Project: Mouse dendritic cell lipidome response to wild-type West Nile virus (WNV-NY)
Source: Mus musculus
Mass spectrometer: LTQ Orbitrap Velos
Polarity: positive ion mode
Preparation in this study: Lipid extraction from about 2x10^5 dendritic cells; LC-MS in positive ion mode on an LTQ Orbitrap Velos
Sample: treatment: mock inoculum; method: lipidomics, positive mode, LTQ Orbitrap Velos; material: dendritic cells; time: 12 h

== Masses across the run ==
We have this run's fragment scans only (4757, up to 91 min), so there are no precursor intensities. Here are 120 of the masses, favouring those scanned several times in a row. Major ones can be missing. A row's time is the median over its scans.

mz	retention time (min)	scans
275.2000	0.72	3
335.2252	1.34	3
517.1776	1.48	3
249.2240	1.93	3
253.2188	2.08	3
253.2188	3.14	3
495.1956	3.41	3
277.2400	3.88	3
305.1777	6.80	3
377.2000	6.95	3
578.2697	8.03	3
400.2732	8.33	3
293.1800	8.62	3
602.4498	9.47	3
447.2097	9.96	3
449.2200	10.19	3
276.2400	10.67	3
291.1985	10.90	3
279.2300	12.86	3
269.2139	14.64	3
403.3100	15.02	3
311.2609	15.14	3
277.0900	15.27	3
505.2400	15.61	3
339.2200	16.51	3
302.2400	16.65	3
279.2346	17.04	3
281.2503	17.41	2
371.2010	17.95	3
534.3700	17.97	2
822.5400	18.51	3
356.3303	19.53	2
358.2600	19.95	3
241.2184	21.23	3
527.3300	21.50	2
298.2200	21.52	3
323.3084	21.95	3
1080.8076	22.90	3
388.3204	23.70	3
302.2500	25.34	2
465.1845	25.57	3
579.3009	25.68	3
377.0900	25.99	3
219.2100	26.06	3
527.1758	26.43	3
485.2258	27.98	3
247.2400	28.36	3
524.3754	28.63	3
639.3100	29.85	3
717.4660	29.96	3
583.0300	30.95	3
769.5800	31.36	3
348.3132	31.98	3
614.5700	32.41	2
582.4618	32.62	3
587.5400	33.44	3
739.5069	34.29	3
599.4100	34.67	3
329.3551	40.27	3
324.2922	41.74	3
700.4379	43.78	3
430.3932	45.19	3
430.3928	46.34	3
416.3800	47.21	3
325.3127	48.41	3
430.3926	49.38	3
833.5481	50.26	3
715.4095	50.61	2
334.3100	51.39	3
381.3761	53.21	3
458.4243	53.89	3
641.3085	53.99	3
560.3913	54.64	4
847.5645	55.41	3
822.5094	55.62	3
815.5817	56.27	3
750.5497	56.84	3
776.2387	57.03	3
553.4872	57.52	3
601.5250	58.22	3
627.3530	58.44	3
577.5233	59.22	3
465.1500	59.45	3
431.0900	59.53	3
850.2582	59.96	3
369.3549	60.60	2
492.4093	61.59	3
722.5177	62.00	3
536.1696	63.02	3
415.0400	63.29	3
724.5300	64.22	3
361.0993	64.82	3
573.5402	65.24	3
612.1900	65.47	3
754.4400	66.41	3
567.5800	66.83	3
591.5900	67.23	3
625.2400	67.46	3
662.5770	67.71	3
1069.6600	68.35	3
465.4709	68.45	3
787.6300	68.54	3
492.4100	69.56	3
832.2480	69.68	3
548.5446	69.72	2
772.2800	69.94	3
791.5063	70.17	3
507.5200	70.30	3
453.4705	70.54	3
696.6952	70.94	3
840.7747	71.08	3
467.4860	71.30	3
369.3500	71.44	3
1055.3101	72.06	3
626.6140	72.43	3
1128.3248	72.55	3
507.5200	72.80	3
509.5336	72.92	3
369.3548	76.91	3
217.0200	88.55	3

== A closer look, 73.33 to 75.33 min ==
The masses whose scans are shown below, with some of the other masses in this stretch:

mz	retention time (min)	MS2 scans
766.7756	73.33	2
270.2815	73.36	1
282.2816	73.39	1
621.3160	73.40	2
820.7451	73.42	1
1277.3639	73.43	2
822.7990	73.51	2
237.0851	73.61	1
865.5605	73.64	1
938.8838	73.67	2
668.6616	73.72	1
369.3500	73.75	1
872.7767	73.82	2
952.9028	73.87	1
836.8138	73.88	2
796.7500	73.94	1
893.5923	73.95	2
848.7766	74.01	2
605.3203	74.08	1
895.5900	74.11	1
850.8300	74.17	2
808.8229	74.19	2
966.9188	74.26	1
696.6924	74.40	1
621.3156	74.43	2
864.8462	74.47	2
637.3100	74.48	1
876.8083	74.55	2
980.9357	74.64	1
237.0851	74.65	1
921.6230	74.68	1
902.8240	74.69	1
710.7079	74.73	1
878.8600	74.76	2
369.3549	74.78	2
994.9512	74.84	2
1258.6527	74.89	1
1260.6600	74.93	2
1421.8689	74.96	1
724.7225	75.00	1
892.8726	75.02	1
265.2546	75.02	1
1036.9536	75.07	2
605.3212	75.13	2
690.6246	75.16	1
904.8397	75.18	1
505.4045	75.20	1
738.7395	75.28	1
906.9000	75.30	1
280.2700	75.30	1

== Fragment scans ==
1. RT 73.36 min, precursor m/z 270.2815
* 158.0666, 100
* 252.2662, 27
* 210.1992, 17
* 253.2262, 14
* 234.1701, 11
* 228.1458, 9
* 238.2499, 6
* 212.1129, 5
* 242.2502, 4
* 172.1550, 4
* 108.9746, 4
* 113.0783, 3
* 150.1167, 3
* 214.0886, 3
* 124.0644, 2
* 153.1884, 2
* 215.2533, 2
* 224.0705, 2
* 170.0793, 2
Best ion formula, uncertain: C17H36NO+. Some main peaks are unassigned, so the spectrum may be mixed.

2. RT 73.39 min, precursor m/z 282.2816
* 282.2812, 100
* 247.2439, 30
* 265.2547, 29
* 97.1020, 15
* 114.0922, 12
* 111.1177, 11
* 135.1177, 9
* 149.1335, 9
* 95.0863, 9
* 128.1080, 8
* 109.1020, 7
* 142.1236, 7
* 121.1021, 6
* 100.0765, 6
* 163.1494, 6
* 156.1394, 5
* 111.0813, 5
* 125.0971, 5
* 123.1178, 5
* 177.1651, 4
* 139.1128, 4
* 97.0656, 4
A weak lead: FA 18:1 amide, C18H35NO, [M+H]+.
Peak assignments:
  95.0863 C7H11+
  97.0656 C6H9O+
  97.1020 C7H13+
  100.0765 C5H10NO+
  109.1020 C8H13+
  111.0813 C7H11O+
  111.1177 C8H15+
  114.0922 C6H12NO+
  121.1021 C9H13+
  123.1178 C9H15+
  125.0971 C8H13O+
  128.1080 C7H14NO+
  135.1177 C10H15+
  139.1128 C9H15O+
  142.1236 C8H16NO+
  149.1335 C11H17+
  156.1394 C9H18NO+
  247.2439 C18H31+ (H2O + NH3 lost)
  265.2547 C18H33O+ (NH3 lost)
  282.2812 C18H36NO+ precursor

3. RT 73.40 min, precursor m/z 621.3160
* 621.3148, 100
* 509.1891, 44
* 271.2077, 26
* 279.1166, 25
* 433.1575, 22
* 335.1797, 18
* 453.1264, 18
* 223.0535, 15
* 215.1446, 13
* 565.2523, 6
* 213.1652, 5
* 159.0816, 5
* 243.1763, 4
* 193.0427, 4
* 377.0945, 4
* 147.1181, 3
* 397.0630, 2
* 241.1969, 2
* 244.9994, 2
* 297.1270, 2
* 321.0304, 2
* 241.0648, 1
C33H51O7P2+; most likely C33H50O7P2 as [M+H]+. No structure assigned. Likely class: Benzene and substituted derivatives.
Peak assignments:
  147.1181 C11H15+
  159.0816 C11H11O+
  213.1652 C16H21+
  215.1446 C15H19O+
  223.0535 C11H12O3P+
  241.1969 C18H25+
  243.1763 C17H23O+
  244.9994 C5H11O7P2+
  271.2077 C19H27O+
  279.1166 C15H20O3P+
  297.1270 C15H22O4P+
  335.1797 C19H28O3P+
  377.0945 C15H23O7P2+
  397.0630 C17H19O7P2+
  433.1575 C19H31O7P2+
  453.1264 C21H27O7P2+
  509.1891 C25H35O7P2+
  565.2523 C29H43O7P2+ (C4H8 lost)
  621.3148 C33H51O7P2+ precursor

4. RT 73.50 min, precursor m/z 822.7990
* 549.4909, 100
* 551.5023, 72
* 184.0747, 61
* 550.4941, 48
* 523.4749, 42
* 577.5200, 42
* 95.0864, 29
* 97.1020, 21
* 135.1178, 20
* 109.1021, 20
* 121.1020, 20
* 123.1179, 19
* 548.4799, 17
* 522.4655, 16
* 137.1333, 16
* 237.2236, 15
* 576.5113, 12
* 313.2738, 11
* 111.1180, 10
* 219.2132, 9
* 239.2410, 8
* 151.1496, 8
Small ions: 151.1496 C11H19+, 137.1333 C10H17+, 135.1178 C10H15+, 123.1179 C9H15+, 121.1020 C9H13+, 111.1180 C8H15+, 109.1021 C8H13+, 97.1020 C7H13+, 95.0864 C7H11+. No formula scored well. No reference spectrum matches.

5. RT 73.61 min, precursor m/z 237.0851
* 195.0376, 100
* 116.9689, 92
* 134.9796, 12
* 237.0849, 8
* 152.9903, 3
Likely calcium adduct ion: CaC8H21O3S+.

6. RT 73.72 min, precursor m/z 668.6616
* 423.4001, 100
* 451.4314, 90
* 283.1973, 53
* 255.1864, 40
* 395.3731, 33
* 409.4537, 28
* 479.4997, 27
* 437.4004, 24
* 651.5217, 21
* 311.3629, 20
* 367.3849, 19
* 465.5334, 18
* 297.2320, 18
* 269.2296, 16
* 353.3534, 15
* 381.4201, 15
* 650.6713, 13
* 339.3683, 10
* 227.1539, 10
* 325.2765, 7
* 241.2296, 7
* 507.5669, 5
Best ion formula, uncertain: C42H86NO4+. A better scan would help confirm this. Some main peaks are unassigned, so the spectrum may be mixed.

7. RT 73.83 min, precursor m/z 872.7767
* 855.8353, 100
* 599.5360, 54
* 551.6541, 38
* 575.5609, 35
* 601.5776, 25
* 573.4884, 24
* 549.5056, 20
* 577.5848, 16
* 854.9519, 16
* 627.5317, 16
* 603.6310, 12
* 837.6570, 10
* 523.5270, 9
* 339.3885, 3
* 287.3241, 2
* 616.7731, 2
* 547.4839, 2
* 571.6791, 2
Best ion formula, uncertain: C55H102NO6+.

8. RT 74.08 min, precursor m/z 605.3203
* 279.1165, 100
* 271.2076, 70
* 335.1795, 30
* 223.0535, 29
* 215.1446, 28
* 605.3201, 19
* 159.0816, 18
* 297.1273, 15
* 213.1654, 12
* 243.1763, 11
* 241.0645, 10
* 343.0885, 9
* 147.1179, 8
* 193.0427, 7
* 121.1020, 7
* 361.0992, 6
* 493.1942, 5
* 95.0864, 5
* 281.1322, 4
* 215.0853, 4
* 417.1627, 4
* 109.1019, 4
Formula C33H50O6P2, ion [M+H]+. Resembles Bis (2,4-di-tert-butylphenyl) pentaerythritol diphosphite (O1CC2(COP(Oc3ccc(C(C)(C)C)cc3C(C)(C)C)OC2)COP1Oc1ccc(C(C)(C)C)cc1C(C)(C)C) but not peak for peak; possibly an isomer.
Peak assignments:
  159.0816 C11H11O+
  213.1654 C16H21+
  215.1446 C15H19O+
  223.0535 C11H12O3P+
  243.1763 C17H23O+
  271.2076 C19H27O+
  279.1165 C15H20O3P+
  335.1795 C19H28O3P+
  605.3201 C33H51O6P2+ precursor

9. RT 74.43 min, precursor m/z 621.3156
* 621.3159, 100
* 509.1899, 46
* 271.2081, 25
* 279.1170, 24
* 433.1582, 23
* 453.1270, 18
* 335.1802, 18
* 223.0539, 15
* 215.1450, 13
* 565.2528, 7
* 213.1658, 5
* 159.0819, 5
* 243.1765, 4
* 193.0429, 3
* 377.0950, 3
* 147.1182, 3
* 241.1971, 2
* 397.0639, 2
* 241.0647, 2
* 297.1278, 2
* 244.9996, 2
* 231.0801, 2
C33H51O7P2+; most likely C33H50O7P2 as [M+H]+. No structure assigned. Likely class: Benzene and substituted derivatives.
Peak assignments:
  147.1182 C11H15+
  159.0819 C11H11O+
  213.1658 C16H21+
  215.1450 C15H19O+
  223.0539 C11H12O3P+
  241.0647 C11H14O4P+
  241.1971 C18H25+
  243.1765 C17H23O+
  271.2081 C19H27O+
  279.1170 C15H20O3P+
  335.1802 C19H28O3P+
  377.0950 C15H23O7P2+
  397.0639 C17H19O7P2+
  433.1582 C19H31O7P2+
  453.1270 C21H27O7P2+
  509.1899 C25H35O7P2+
  565.2528 C29H43O7P2+ (C4H8 lost)
  621.3159 C33H51O7P2+ precursor

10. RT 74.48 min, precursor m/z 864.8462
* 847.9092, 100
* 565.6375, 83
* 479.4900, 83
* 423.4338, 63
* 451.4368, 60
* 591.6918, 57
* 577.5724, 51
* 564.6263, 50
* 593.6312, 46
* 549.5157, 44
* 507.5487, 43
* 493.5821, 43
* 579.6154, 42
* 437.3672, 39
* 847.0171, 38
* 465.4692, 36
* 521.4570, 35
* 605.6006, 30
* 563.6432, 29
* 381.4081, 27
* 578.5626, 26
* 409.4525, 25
Best ion formula, uncertain: C55H110NO5+. A better scan would help confirm this.

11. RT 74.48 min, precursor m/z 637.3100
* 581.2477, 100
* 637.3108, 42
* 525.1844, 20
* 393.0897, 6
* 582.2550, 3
Neutral losses: C4H8 to 581.2477. Candidate ion formulas, none certain: C29H49O15+ 0.36; C27H50NaO15+ 0.10. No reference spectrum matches.

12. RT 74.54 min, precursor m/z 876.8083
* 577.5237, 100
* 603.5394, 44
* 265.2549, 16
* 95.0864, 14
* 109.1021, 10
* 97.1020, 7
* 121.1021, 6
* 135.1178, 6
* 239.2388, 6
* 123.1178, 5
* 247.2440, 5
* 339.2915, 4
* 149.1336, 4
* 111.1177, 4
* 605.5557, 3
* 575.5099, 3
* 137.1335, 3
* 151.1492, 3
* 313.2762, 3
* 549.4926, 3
triacylglycerol; TG 52:2; C55H102O6; [M+NH4]+.
Peak assignments:
  95.0864 C7H11+
  97.1020 C7H13+
  109.1021 C8H13+
  121.1021 C9H13+
  123.1178 C9H15+
  135.1178 C10H15+
  239.2388 C16H31O+
  247.2440 C18H31+
  265.2549 C18H33O+
  339.2915 C21H39O3+
  577.5237 C37H69O4+
  603.5394 C39H71O4+

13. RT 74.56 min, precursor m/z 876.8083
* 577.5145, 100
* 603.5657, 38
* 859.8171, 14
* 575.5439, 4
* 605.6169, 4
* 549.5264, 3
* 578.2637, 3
Best ion formula, uncertain: C55H106NO6+.

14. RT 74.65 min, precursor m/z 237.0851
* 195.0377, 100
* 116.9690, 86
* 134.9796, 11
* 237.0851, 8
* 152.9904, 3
Likely calcium adduct ion: CaC8H21O3S+.

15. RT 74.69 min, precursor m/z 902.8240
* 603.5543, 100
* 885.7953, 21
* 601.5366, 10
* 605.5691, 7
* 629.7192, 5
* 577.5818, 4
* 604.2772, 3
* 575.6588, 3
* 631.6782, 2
Best ion formula, uncertain: C57H108NO6+.

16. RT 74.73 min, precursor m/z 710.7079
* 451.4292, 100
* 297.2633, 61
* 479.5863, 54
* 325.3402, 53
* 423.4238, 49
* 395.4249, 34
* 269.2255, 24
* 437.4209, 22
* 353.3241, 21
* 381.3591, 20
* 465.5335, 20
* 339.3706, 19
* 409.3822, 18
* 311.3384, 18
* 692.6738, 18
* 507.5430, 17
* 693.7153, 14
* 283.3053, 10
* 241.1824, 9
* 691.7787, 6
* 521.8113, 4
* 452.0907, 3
Best ion formula, uncertain: C45H92NO4+.

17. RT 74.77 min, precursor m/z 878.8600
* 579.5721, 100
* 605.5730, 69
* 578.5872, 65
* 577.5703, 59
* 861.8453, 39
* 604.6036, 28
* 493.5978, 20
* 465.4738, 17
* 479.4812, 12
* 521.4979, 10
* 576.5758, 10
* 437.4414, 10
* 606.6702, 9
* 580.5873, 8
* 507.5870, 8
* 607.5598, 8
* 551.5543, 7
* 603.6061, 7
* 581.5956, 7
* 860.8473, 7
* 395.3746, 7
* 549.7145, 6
Best ion formula, uncertain: C56H112NO5+.

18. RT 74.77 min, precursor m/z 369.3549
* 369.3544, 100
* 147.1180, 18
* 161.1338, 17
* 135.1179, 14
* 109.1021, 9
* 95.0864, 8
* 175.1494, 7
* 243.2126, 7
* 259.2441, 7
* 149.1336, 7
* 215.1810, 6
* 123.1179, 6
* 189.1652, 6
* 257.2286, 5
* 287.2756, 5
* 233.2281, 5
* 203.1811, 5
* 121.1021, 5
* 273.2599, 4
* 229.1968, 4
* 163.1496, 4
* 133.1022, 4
Composition C27H45+; not identified further. Likely class: Steroids and steroid derivatives.
Peak assignments:
  95.0864 C7H11+
  109.1021 C8H13+
  121.1021 C9H13+
  123.1179 C9H15+
  133.1022 C10H13+
  135.1179 C10H15+
  147.1180 C11H15+
  149.1336 C11H17+
  161.1338 C12H17+
  163.1496 C12H19+
  175.1494 C13H19+
  189.1652 C14H21+
  203.1811 C15H23+
  215.1810 C16H23+
  229.1968 C17H25+
  233.2281 C17H29+
  243.2126 C18H27+
  257.2286 C19H29+
  259.2441 C19H31+
  273.2599 C20H33+ (C7H12 lost)
  287.2756 C21H35+ (C6H10 lost)
  369.3544 C27H45+ precursor

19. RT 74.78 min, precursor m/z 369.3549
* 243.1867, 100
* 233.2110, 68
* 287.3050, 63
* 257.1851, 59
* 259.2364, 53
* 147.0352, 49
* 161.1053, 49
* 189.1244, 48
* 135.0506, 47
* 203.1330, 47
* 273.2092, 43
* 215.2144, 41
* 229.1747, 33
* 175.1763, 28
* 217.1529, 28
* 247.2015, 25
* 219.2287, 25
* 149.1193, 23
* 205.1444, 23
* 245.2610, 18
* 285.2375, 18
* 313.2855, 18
Composition C27H45+; not identified further. A better scan would help confirm this. Some main peaks are unassigned, so the spectrum may be mixed.

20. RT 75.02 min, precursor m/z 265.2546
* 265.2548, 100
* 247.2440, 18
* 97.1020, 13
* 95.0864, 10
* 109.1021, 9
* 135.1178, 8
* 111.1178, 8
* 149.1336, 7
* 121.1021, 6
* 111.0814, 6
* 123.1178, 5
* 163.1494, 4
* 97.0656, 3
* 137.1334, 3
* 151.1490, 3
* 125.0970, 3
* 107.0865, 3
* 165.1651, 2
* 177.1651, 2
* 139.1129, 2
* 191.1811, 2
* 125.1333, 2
Composition C18H33O+; not identified further. Likely class: Fatty Acyls.
Peak assignments:
  95.0864 C7H11+
  97.0656 C6H9O+
  97.1020 C7H13+
  107.0865 C8H11+
  109.1021 C8H13+
  111.0814 C7H11O+
  111.1178 C8H15+
  121.1021 C9H13+
  123.1178 C9H15+
  125.0970 C8H13O+
  125.1333 C9H17+
  135.1178 C10H15+
  137.1334 C10H17+
  139.1129 C9H15O+
  149.1336 C11H17+
  151.1490 C11H19+
  163.1494 C12H19+
  165.1651 C12H21+
  177.1651 C13H21+ (C5H12O lost)
  191.1811 C14H23+ (C4H10O lost)
  247.2440 C18H31+ (H2O lost)
  265.2548 C18H33O+ precursor

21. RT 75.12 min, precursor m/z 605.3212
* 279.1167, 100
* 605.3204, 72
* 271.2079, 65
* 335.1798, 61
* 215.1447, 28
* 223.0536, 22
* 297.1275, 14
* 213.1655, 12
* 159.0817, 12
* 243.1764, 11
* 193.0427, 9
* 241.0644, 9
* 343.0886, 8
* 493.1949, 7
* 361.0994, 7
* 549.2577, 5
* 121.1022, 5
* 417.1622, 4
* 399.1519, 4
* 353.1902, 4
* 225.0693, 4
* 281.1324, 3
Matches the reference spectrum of Bis (2,4-di-tert-butylphenyl) pentaerythritol diphosphite. Formula C33H50O6P2, ion [M+H]+, structure CC(C)(C)c1ccc(OP2OCC3(CO2)COP(Oc2ccc(C(C)(C)C)cc2C(C)(C)C)OC3)c(C(C)(C)C)c1.
Peak assignments:
  159.0817 C11H11O+
  213.1655 C16H21+
  215.1447 C15H19O+
  223.0536 C11H12O3P+
  243.1764 C17H23O+
  271.2079 C19H27O+
  279.1167 C15H20O3P+
  335.1798 C19H28O3P+
  605.3204 C33H51O6P2+ precursor

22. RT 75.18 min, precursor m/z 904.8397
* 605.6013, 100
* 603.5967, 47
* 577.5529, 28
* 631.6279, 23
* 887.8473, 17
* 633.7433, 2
Best ion formula, uncertain: C57H110NO6+. A better scan would help confirm this. Some main peaks are unassigned, so the spectrum may be mixed.

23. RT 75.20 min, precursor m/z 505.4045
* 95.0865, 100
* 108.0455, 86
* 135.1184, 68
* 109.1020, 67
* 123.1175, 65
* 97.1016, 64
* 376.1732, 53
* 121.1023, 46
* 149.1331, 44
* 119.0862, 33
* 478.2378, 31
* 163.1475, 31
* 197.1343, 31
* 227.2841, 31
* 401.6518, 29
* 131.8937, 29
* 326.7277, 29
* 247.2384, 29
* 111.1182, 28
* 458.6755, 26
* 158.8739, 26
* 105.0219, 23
Candidate ion formulas, none certain: C30H53N2O4+ 0.57. The first would be C30H52N2O4 as [M+H]+. Under C30H53N2O4+: fragments: 197.1343 C15H17+, 149.1331 C11H17+, 135.1184 C10H15+, 123.1175 C9H15+, 121.1023 C9H13+, 119.0862 C9H11+, 111.1182 C8H15+, 109.1020 C8H13+, 108.0455 C6H6NO+, 97.1016 C7H13+, 95.0865 C7H11+. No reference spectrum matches.

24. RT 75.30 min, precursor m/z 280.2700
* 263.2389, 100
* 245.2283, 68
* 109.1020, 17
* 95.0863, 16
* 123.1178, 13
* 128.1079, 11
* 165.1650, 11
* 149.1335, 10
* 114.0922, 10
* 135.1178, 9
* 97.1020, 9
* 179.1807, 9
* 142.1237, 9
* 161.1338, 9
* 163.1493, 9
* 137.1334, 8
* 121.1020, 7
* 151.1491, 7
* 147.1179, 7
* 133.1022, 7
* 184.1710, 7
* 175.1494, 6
No formula scored well. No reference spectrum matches.

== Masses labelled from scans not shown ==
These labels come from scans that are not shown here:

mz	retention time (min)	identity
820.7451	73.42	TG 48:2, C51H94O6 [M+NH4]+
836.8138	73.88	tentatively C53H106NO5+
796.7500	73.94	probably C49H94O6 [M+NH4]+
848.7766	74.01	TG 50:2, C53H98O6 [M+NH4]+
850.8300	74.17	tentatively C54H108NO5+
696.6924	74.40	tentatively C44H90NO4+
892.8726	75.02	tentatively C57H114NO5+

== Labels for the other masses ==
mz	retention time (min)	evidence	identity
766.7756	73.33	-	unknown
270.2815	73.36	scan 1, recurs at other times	tentatively C17H36NO+ (the spectrum may be mixed) (perhaps background, or a peak's tail)
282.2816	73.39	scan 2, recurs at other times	tentatively FA 18:1 amide, C18H35NO [M+H]+, usually a lab contaminant (perhaps background, or a peak's tail)
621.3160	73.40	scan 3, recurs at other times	probably C33H50O7P2 [M+H]+ (perhaps background, or a peak's tail)
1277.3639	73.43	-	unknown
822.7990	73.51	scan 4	unknown
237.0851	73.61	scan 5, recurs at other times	probably a calcium adduct ion (perhaps background, or a peak's tail)
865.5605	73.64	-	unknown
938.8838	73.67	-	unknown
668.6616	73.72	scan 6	tentatively C42H86NO4+ (the spectrum may be mixed)
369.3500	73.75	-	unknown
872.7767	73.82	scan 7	tentatively C55H102NO6+
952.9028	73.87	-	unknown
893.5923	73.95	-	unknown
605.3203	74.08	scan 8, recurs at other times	tentatively Bis (2,4-di-tert-butylphenyl) pentaerythritol diphosphite or an isomer, C33H50O6P2 [M+H]+, usually a lab contaminant (perhaps background, or a peak's tail)
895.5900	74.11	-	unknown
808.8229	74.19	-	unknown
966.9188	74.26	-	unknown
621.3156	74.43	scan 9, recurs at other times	probably C33H50O7P2 [M+H]+ (perhaps background, or a peak's tail)
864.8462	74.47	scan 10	tentatively C55H110NO5+
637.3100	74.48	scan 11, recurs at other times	unknown (perhaps background, or a peak's tail)
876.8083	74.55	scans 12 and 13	TG 52:2, C55H102O6 [M+NH4]+
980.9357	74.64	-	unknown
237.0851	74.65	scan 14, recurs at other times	probably a calcium adduct ion (perhaps background, or a peak's tail)
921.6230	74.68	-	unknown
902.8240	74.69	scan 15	tentatively C57H108NO6+
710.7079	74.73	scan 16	tentatively C45H92NO4+
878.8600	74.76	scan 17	tentatively C56H112NO5+
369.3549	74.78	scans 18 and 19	C27H45+
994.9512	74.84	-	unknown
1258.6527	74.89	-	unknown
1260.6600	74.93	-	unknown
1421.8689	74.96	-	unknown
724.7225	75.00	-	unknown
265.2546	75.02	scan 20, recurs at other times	C18H33O+ (perhaps background, or a peak's tail)
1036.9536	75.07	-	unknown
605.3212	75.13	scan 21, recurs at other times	putatively Bis (2,4-di-tert-butylphenyl) pentaerythritol diphosphite, C33H50O6P2 [M+H]+, usually a lab contaminant (perhaps background, or a peak's tail)
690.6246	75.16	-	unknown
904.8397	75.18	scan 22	tentatively C57H110NO6+ (the spectrum may be mixed)
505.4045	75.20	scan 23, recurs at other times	unknown (perhaps background, or a peak's tail)
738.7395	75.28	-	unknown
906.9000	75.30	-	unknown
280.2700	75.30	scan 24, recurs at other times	unknown (perhaps background, or a peak's tail)